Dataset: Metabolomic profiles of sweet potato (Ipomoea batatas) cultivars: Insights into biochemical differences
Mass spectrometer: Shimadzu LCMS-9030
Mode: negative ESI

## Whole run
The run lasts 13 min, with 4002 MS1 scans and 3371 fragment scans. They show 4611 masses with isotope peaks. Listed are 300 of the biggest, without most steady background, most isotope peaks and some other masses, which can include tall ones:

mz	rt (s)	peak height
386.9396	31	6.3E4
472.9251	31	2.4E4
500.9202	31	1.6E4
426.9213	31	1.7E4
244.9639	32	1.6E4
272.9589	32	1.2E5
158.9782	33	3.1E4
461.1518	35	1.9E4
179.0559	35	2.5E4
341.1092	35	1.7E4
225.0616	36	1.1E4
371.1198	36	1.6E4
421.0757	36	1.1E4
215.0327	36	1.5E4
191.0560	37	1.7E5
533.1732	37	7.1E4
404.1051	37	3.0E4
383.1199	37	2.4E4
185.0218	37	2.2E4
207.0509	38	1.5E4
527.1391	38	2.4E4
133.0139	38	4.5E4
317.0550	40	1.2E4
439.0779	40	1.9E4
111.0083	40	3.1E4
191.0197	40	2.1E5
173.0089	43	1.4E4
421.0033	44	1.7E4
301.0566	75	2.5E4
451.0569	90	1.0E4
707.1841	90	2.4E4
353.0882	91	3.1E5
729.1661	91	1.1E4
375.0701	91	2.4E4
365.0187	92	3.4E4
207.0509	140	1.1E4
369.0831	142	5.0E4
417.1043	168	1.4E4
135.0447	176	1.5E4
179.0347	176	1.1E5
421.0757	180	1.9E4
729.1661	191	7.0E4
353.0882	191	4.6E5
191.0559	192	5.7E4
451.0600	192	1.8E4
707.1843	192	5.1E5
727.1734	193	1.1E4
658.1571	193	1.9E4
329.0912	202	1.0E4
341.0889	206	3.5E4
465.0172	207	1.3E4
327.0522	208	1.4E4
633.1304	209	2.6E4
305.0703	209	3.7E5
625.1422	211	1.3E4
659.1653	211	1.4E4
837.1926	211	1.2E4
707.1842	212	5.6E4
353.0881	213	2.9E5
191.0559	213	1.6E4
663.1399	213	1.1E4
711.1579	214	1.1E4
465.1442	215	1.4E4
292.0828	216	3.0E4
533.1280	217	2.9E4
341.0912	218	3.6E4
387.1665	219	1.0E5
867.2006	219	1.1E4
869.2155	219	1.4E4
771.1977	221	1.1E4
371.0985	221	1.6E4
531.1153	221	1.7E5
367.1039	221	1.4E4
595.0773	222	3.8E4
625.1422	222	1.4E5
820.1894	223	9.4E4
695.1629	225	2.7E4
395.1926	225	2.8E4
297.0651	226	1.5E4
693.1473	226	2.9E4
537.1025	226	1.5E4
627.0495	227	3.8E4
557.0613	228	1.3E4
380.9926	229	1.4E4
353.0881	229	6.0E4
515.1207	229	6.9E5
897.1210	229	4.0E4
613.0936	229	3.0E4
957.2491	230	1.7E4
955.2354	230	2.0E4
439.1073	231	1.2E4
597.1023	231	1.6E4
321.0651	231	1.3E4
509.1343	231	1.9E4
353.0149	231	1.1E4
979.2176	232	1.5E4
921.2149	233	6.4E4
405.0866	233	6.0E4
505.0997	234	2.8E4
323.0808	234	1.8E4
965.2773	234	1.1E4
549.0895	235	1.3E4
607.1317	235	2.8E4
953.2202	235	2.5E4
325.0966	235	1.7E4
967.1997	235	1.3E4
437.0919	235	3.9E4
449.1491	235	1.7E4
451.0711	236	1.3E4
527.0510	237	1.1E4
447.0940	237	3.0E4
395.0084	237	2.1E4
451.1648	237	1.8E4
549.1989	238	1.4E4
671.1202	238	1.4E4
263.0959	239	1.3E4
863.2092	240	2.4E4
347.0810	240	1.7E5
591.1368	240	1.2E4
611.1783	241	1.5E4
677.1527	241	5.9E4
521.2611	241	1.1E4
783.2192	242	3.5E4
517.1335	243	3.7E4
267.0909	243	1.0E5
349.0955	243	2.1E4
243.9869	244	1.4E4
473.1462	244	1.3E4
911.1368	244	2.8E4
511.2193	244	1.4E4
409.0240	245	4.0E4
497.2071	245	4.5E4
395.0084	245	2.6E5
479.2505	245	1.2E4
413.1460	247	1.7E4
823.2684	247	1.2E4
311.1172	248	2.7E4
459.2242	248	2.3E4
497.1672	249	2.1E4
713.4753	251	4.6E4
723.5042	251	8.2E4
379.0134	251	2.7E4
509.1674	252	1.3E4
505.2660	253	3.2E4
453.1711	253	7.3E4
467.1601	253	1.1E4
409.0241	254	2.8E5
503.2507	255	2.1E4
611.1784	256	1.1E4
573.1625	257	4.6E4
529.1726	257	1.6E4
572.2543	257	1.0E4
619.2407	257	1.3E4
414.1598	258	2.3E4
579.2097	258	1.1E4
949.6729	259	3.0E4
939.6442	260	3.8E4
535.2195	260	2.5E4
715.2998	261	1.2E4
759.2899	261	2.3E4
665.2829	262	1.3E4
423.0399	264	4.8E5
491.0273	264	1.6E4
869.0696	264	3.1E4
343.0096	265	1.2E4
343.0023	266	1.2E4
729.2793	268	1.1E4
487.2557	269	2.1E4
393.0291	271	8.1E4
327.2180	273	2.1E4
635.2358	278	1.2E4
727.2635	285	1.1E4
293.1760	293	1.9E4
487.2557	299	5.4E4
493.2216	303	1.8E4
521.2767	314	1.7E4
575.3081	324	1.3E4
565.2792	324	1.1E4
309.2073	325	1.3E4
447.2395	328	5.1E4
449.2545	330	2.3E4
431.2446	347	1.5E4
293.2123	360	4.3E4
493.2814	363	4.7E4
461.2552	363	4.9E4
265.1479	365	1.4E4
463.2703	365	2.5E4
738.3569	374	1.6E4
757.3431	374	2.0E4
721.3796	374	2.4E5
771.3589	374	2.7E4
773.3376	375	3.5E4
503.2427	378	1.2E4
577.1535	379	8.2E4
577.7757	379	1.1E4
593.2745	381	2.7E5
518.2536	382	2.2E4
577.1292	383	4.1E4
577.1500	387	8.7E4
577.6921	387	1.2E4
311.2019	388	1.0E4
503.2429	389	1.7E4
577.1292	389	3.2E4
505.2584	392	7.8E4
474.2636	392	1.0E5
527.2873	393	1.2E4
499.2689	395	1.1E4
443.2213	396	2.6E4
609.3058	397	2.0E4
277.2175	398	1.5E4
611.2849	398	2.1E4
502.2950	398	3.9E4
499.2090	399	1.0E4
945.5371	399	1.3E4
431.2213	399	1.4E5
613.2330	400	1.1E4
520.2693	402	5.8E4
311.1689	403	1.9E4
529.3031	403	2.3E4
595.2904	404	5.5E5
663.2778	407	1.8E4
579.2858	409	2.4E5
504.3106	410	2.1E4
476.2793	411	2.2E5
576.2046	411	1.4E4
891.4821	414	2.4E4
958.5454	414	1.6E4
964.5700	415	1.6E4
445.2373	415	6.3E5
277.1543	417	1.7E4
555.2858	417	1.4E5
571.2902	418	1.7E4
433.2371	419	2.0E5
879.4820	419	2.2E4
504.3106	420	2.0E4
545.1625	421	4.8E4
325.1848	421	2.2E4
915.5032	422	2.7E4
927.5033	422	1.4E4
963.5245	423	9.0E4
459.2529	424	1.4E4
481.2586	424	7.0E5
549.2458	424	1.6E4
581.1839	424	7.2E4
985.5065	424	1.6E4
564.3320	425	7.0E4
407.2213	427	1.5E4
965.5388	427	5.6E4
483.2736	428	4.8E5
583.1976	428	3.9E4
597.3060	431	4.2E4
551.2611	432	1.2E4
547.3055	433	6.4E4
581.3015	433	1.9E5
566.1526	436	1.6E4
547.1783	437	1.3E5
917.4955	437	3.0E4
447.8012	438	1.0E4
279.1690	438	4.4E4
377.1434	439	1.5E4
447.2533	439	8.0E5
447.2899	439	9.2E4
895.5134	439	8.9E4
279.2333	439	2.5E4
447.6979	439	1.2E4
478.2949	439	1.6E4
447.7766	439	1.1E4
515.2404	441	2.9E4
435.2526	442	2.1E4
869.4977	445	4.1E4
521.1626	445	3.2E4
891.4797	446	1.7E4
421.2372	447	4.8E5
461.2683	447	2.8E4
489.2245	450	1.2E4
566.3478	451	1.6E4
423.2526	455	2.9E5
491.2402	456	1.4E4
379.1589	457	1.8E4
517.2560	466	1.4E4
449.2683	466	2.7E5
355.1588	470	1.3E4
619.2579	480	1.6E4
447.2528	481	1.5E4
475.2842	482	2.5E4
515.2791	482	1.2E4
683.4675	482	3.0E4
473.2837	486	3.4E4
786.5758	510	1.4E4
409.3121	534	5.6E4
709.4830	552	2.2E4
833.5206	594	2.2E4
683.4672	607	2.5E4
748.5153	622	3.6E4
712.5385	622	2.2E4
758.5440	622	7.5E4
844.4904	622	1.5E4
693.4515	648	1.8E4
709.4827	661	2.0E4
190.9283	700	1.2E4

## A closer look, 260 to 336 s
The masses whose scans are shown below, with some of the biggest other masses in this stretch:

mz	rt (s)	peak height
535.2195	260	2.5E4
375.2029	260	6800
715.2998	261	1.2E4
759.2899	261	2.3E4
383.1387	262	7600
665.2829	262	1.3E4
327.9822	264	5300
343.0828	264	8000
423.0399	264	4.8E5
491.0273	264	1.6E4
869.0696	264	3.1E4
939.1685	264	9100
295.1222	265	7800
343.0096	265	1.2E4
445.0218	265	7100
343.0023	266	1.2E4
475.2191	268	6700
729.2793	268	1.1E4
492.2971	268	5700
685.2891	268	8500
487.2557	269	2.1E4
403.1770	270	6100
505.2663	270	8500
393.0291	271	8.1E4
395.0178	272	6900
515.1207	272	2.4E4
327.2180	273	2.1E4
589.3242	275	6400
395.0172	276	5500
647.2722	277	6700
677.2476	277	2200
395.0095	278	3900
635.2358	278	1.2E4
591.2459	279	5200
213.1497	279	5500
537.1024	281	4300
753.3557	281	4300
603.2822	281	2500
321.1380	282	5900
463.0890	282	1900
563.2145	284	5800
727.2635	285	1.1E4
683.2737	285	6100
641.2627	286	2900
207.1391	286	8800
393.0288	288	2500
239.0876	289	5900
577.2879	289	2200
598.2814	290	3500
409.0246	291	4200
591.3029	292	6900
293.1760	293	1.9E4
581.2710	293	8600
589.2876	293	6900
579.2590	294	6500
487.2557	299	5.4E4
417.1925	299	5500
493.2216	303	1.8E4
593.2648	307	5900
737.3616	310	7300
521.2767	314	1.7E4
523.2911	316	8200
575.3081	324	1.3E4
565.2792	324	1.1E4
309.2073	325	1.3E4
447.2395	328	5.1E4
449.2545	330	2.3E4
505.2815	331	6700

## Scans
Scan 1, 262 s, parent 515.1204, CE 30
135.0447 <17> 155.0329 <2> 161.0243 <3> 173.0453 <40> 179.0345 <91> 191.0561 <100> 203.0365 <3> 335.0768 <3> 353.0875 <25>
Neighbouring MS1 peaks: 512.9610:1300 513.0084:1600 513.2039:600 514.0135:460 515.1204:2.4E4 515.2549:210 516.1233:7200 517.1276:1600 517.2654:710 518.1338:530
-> Fragment formulas: 353.0875 C16H17O9-, 191.0561 C7H11O6-, 179.0345 C9H7O4-, 173.0453 C7H9O5-, 135.0447 C8H7O2-. Likely 3,4-di-O-caffeoylquinic acid, O=C(C=Cc1ccc(O)c(O)c1)OC1CC(O)(C(=O)O)CC(O)C1OC(=O)C=Cc1ccc(O)c(O)c1 (C25H24O12, [M-H]-). Class: Organooxygen compounds.
Structure candidates for C25H24O12 [M-H]-, most likely first: 0.70 3,4-di-O-caffeoylquinic acid, O=C(C=Cc1ccc(O)c(O)c1)OC1CC(O)(C(=O)O)CC(O)C1OC(=O)C=Cc1ccc(O)c(O)c1; 0.05 Isochlorogenic acid A, O=C(C=Cc1ccc(O)c(O)c1)OC1CC(O)(C(=O)O)CC(OC(=O)C=Cc2ccc(O)c(O)c2)C1O; 0.25 none of these

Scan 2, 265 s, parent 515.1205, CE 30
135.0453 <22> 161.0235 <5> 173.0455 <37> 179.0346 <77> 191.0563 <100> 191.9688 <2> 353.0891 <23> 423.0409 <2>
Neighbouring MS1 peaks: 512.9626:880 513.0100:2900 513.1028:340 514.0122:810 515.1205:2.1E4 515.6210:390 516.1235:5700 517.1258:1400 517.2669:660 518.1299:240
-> Fragments: 353.0891 C16H17O9-, 191.0563 C7H11O6-, 179.0346 C9H7O4-, 173.0455 C7H9O5-, 161.0235 C9H5O3-, 135.0453 C8H7O2-. Likely 3,4-di-O-caffeoylquinic acid, O=C(C=Cc1ccc(O)c(O)c1)OC1CC(O)(C(=O)O)CC(O)C1OC(=O)C=Cc1ccc(O)c(O)c1 (C25H24O12, [M-H]-). Class: Organooxygen compounds.
Structure candidates for C25H24O12 [M-H]-, most likely first: 0.70 3,4-di-O-caffeoylquinic acid, O=C(C=Cc1ccc(O)c(O)c1)OC1CC(O)(C(=O)O)CC(O)C1OC(=O)C=Cc1ccc(O)c(O)c1; 0.05 Isochlorogenic acid A, O=C(C=Cc1ccc(O)c(O)c1)OC1CC(O)(C(=O)O)CC(OC(=O)C=Cc2ccc(O)c(O)c2)C1O; 0.25 none of these

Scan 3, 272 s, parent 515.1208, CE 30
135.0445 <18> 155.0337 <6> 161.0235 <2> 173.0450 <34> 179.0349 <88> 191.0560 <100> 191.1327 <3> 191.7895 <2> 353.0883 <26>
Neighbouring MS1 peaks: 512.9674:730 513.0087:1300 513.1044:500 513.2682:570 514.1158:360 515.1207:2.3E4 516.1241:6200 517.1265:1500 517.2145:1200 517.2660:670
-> Assigned product ions: 191.0560 C7H11O6-, 179.0349 C9H7O4-, 173.0450 C7H9O5-. Likely 3,4-di-O-caffeoylquinic acid, O=C(C=Cc1ccc(O)c(O)c1)OC1CC(O)(C(=O)O)CC(O)C1OC(=O)C=Cc1ccc(O)c(O)c1 (C25H24O12, [M-H]-). Class: Organooxygen compounds.
Structure candidates for C25H24O12 [M-H]-, most likely first: 0.70 3,4-di-O-caffeoylquinic acid, O=C(C=Cc1ccc(O)c(O)c1)OC1CC(O)(C(=O)O)CC(O)C1OC(=O)C=Cc1ccc(O)c(O)c1; 0.05 Isochlorogenic acid A, O=C(C=Cc1ccc(O)c(O)c1)OC1CC(O)(C(=O)O)CC(OC(=O)C=Cc2ccc(O)c(O)c2)C1O; 0.25 none of these

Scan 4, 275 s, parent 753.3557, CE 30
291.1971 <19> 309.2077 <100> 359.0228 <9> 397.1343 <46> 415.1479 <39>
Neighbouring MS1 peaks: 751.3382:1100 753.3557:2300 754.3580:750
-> Candidate ion formulas, none certain: C47H49N2O7- 0.19.

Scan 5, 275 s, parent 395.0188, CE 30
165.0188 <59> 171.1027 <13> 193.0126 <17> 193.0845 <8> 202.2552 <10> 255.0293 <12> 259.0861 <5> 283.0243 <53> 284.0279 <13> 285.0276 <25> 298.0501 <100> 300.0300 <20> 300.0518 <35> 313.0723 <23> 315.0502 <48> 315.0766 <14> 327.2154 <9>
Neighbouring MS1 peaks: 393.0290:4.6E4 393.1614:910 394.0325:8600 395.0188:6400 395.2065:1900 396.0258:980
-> Neutral losses: HPO3 to 315.0502. Small ions: 171.1027 C9H15O3-.

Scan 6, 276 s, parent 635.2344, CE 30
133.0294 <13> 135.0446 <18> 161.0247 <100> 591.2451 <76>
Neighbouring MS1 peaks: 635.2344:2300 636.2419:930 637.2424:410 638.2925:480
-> Peaks explained: 591.2451 C30H39O12-, 161.0247 C9H5O3-. Likely formula C31H40O14 ([M-H]-, ion C31H39O14-).

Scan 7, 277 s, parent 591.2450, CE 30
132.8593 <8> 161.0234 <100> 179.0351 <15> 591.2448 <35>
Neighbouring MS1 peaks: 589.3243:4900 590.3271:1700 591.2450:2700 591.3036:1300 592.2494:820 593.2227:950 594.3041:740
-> Appears at about the same time as scan 6, whose fragments include this mass, so it may be a piece formed before the scan. From this scan alone: Likely formula C30H40O12 ([M-H]-, ion C30H39O12-). This scan alone may not settle the call.

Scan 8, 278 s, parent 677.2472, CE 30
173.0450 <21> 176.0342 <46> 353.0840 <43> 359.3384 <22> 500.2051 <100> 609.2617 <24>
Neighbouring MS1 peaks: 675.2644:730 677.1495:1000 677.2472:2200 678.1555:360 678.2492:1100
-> Candidate ion formulas, none certain: C25H47N2O15P2- 0.10.

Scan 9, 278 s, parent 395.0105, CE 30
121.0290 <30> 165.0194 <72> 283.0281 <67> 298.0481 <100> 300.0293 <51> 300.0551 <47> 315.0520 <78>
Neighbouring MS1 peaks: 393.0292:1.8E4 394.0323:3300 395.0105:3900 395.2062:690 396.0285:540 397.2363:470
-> Neutral losses: SO3 to 315.0520. Assigned ions: 315.0520 C16H11O7-, 165.0194 C8H5O4-, 121.0290 C7H5O2-. Ion formula probably C16H11O10S-.

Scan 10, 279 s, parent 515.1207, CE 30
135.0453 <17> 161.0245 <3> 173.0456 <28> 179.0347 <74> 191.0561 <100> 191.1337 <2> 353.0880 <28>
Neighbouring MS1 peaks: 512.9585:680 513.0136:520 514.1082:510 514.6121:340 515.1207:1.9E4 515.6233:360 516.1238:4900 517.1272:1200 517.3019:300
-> Assigned product ions: 353.0880 C16H17O9-, 191.0561 C7H11O6-, 179.0347 C9H7O4-, 173.0456 C7H9O5-, 135.0453 C8H7O2-. Likely 3,4-di-O-caffeoylquinic acid, O=C(C=Cc1ccc(O)c(O)c1)OC1CC(O)(C(=O)O)CC(O)C1OC(=O)C=Cc1ccc(O)c(O)c1 (C25H24O12, [M-H]-). Class: Organooxygen compounds.
Structure candidates for C25H24O12 [M-H]-, most likely first: 0.70 3,4-di-O-caffeoylquinic acid, O=C(C=Cc1ccc(O)c(O)c1)OC1CC(O)(C(=O)O)CC(O)C1OC(=O)C=Cc1ccc(O)c(O)c1; 0.05 Isochlorogenic acid A, O=C(C=Cc1ccc(O)c(O)c1)OC1CC(O)(C(=O)O)CC(OC(=O)C=Cc2ccc(O)c(O)c2)C1O; 0.25 none of these

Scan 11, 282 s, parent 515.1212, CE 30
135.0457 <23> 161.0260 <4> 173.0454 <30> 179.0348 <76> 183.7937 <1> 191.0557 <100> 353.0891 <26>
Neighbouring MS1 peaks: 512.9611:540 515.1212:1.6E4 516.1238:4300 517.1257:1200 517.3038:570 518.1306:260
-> Assigned ions: 353.0891 C16H17O9-, 191.0557 C7H11O6-, 179.0348 C9H7O4-, 173.0454 C7H9O5-, 135.0457 C8H7O2-. Likely 3,4-di-O-caffeoylquinic acid, O=C(C=Cc1ccc(O)c(O)c1)OC1CC(O)(C(=O)O)CC(O)C1OC(=O)C=Cc1ccc(O)c(O)c1 (C25H24O12, [M-H]-). Class: Organooxygen compounds.
Structure candidates for C25H24O12 [M-H]-, most likely first: 0.70 3,4-di-O-caffeoylquinic acid, O=C(C=Cc1ccc(O)c(O)c1)OC1CC(O)(C(=O)O)CC(O)C1OC(=O)C=Cc1ccc(O)c(O)c1; 0.05 Isochlorogenic acid A, O=C(C=Cc1ccc(O)c(O)c1)OC1CC(O)(C(=O)O)CC(OC(=O)C=Cc2ccc(O)c(O)c2)C1O; 0.25 none of these

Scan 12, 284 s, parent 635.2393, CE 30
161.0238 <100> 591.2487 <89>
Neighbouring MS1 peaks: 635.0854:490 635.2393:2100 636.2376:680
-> Neutral losses: CO2 to 591.2487. Likely formula C31H40O14 ([M-H]-, ion C31H39O14-).

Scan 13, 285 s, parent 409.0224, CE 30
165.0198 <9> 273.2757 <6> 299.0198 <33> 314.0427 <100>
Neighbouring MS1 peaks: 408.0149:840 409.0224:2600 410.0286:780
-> Likely formula C17H14O10S ([M-H]-, ion C17H13O10S-). Class: Flavonoids. This scan alone may not settle the call.

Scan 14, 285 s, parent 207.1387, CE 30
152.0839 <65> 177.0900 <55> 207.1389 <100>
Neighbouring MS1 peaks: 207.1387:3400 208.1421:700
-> Ion formula C13H19O2-; adduct and structure open.

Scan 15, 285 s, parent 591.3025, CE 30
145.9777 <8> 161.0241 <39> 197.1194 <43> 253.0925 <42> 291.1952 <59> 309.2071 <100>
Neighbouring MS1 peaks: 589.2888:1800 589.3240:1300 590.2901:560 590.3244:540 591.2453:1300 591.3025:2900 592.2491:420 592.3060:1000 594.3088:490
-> Assigned product ions: 309.2071 C18H29O4-, 291.1952 C18H27O3-, 253.0925 C9H17O8-, 161.0241 C9H5O3-. Ion formula probably C28H47O13-.

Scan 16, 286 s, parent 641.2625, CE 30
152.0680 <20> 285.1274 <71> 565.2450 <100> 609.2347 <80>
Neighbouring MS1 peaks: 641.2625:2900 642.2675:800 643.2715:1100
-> Fragments: 609.2347 C34H33N4O7-, 565.2450 C33H33N4O5-. Likely formula C35H38N4O8 ([M-H]-, ion C35H37N4O8-). Class: Tetrapyrroles and derivatives.

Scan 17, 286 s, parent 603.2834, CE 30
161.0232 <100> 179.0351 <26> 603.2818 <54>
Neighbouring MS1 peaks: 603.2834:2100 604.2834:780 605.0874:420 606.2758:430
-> Ion formula probably C32H43O11-. Another ion of the same compound would help confirm this.

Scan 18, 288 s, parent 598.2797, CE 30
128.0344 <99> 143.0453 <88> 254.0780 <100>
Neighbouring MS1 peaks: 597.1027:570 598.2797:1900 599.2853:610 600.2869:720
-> Ion formula probably C28H44N3O9S-. Class: Carboxylic acids and derivatives. This scan alone may not settle the call.

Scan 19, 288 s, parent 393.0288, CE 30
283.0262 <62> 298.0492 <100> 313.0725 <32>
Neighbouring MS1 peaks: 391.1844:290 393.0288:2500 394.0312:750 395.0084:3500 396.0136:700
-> Likely formula C17H14O9S ([M-H]-, ion C17H13O9S-).

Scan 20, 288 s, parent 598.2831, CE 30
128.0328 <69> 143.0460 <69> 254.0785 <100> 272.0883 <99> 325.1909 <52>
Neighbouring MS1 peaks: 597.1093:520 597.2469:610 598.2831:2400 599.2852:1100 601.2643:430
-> Fragments: 272.0883 C10H14N3O6-, 254.0785 C10H12N3O5-. Ion formula probably C28H44N3O9S-. Class: Carboxylic acids and derivatives.

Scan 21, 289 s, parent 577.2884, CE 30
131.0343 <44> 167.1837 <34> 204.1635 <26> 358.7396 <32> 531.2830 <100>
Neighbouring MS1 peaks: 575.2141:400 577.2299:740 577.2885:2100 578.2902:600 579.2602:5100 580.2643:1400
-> Fragments: 531.2830 C26H43O11-, 131.0343 C5H7O4-. Ion formula C27H45O13-; adduct and structure open.

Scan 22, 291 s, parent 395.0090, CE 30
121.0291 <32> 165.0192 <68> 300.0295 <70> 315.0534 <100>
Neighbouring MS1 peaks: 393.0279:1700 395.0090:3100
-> Ion formula C16H11O10S-; adduct and structure open. This scan alone may not settle the call.

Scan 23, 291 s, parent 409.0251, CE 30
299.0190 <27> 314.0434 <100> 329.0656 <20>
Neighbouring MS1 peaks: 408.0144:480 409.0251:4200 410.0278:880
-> Neutral losses: SO3 to 329.0656. Likely formula C17H14O10S ([M-H]-, ion C17H13O10S-).

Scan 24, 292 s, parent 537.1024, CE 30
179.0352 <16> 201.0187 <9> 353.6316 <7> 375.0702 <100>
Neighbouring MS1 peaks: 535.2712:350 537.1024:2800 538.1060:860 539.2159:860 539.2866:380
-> Likely 3,4-di-O-caffeoylquinic acid, O=C(C=Cc1ccc(O)c(O)c1)OC1CC(O)(C(=O)O)CC(O)C1OC(=O)C=Cc1ccc(O)c(O)c1 (C25H24O12, [M+Na-2H]-). Another ion of the same compound would help confirm this.

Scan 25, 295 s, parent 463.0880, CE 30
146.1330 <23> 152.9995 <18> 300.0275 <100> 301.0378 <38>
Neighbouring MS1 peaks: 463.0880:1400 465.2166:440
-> Tentatively Hyperoside, O=c1c(OC2OC(CO)C(O)C(O)C2O)c(-c2ccc(O)c(O)c2)oc2cc(O)cc(O)c12 or a related isomer (C21H20O12, [M-H]-). Class: Flavonoids.
Structure candidates for C21H20O12 [M-H]-, most likely first: 0.34 Hyperoside, O=c1c(OC2OC(CO)C(O)C(O)C2O)c(-c2ccc(O)c(O)c2)oc2cc(O)cc(O)c12; 0.05 Isoquercitroside, O=c1c(OC2OC(C(O)CO)C(O)C2O)c(-c2ccc(O)c(O)c2)oc2cc(O)cc(O)c12; 0.03 O=c1c(OC2OC(CO)C(O)C(O)C2O)c(-c2cc(O)c(O)c(O)c2)oc2cc(O)ccc12; 0.58 none of these

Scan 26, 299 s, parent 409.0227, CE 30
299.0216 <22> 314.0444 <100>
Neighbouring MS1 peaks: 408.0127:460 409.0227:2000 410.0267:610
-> Likely formula C17H14O10S ([M-H]-, ion C17H13O10S-). Class: Flavonoids.

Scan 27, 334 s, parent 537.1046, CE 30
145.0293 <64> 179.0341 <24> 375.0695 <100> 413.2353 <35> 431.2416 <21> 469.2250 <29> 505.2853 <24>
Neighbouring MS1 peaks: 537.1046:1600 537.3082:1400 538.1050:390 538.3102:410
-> Tentatively 3,4-di-O-caffeoylquinic acid, O=C(C=Cc1ccc(O)c(O)c1)OC1CC(O)(C(=O)O)CC(O)C1OC(=O)C=Cc1ccc(O)c(O)c1 (C25H24O12, [M+Na-2H]-). Class: Organooxygen compounds. Another ion of the same compound would help confirm this.

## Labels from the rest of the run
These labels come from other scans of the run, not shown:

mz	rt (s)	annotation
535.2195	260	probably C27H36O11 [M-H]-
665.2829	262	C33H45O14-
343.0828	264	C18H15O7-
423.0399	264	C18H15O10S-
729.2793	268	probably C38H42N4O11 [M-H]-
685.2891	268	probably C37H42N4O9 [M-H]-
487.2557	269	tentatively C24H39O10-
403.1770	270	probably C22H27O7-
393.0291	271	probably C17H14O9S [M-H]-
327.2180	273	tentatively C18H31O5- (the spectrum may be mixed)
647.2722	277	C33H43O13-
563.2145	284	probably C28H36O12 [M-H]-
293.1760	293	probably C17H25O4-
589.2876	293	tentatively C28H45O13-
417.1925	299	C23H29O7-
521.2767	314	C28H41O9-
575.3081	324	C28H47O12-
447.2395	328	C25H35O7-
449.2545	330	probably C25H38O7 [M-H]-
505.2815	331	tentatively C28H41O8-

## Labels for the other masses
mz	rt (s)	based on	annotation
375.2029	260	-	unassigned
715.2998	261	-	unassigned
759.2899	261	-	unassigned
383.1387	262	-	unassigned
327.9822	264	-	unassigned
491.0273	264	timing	probably [M-H+HCOONa]- of the molecule that gives 423.0399 (C18H16O10S)
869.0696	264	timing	probably [2M+Na-2H]- of the molecule that gives 423.0399 (C18H16O10S)
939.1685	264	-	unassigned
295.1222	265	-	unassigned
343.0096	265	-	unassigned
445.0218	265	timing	probably [M+Na-2H]- of the molecule that gives 423.0399 (C18H16O10S)
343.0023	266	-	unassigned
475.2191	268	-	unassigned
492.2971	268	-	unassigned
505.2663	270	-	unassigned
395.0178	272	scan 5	unassigned
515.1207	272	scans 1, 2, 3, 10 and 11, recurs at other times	likely 3,4-di-O-caffeoylquinic acid, C25H24O12 [M-H]- (perhaps background, or a peak's tail)
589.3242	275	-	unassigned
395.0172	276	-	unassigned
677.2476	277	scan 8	unassigned
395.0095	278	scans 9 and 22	tentatively C16H11O10S-
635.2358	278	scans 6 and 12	probably C31H40O14 [M-H]-
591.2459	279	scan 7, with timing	C30H39O12-, probably an in-source fragment of the molecule that gives 635.2358 (C31H40O14)
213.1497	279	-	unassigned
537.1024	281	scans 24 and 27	likely 3,4-di-O-caffeoylquinic acid, C25H24O12 [M+Na-2H]-
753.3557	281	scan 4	unassigned
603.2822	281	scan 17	tentatively C32H43O11-
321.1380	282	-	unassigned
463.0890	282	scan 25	tentatively Hyperoside or an isomer, C21H20O12 [M-H]-
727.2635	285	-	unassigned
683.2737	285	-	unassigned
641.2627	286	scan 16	probably C35H38N4O8 [M-H]-
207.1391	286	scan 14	C13H19O2-
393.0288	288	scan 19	probably C17H14O9S [M-H]-
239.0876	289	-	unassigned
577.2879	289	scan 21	C27H45O13-
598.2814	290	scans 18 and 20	tentatively C28H44N3O9S-
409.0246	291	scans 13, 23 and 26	probably C17H14O10S [M-H]-
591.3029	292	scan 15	tentatively C28H47O13-
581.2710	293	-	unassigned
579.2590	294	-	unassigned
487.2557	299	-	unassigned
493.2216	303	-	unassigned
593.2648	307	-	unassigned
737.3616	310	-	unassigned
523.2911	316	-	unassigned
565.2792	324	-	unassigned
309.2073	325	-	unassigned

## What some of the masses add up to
- At 264 s, 4 masses probably come from one molecule, C18H16O10S: 423.0399 [M-H]-, 445.0218 [M+Na-2H]-, 491.0273 [M-H+HCOONa]- and 869.0696 [2M+Na-2H]-.
- At 278 s, 2 masses probably come from one molecule, C31H40O14: 635.2358 [M-H]- and 591.2459 fragment.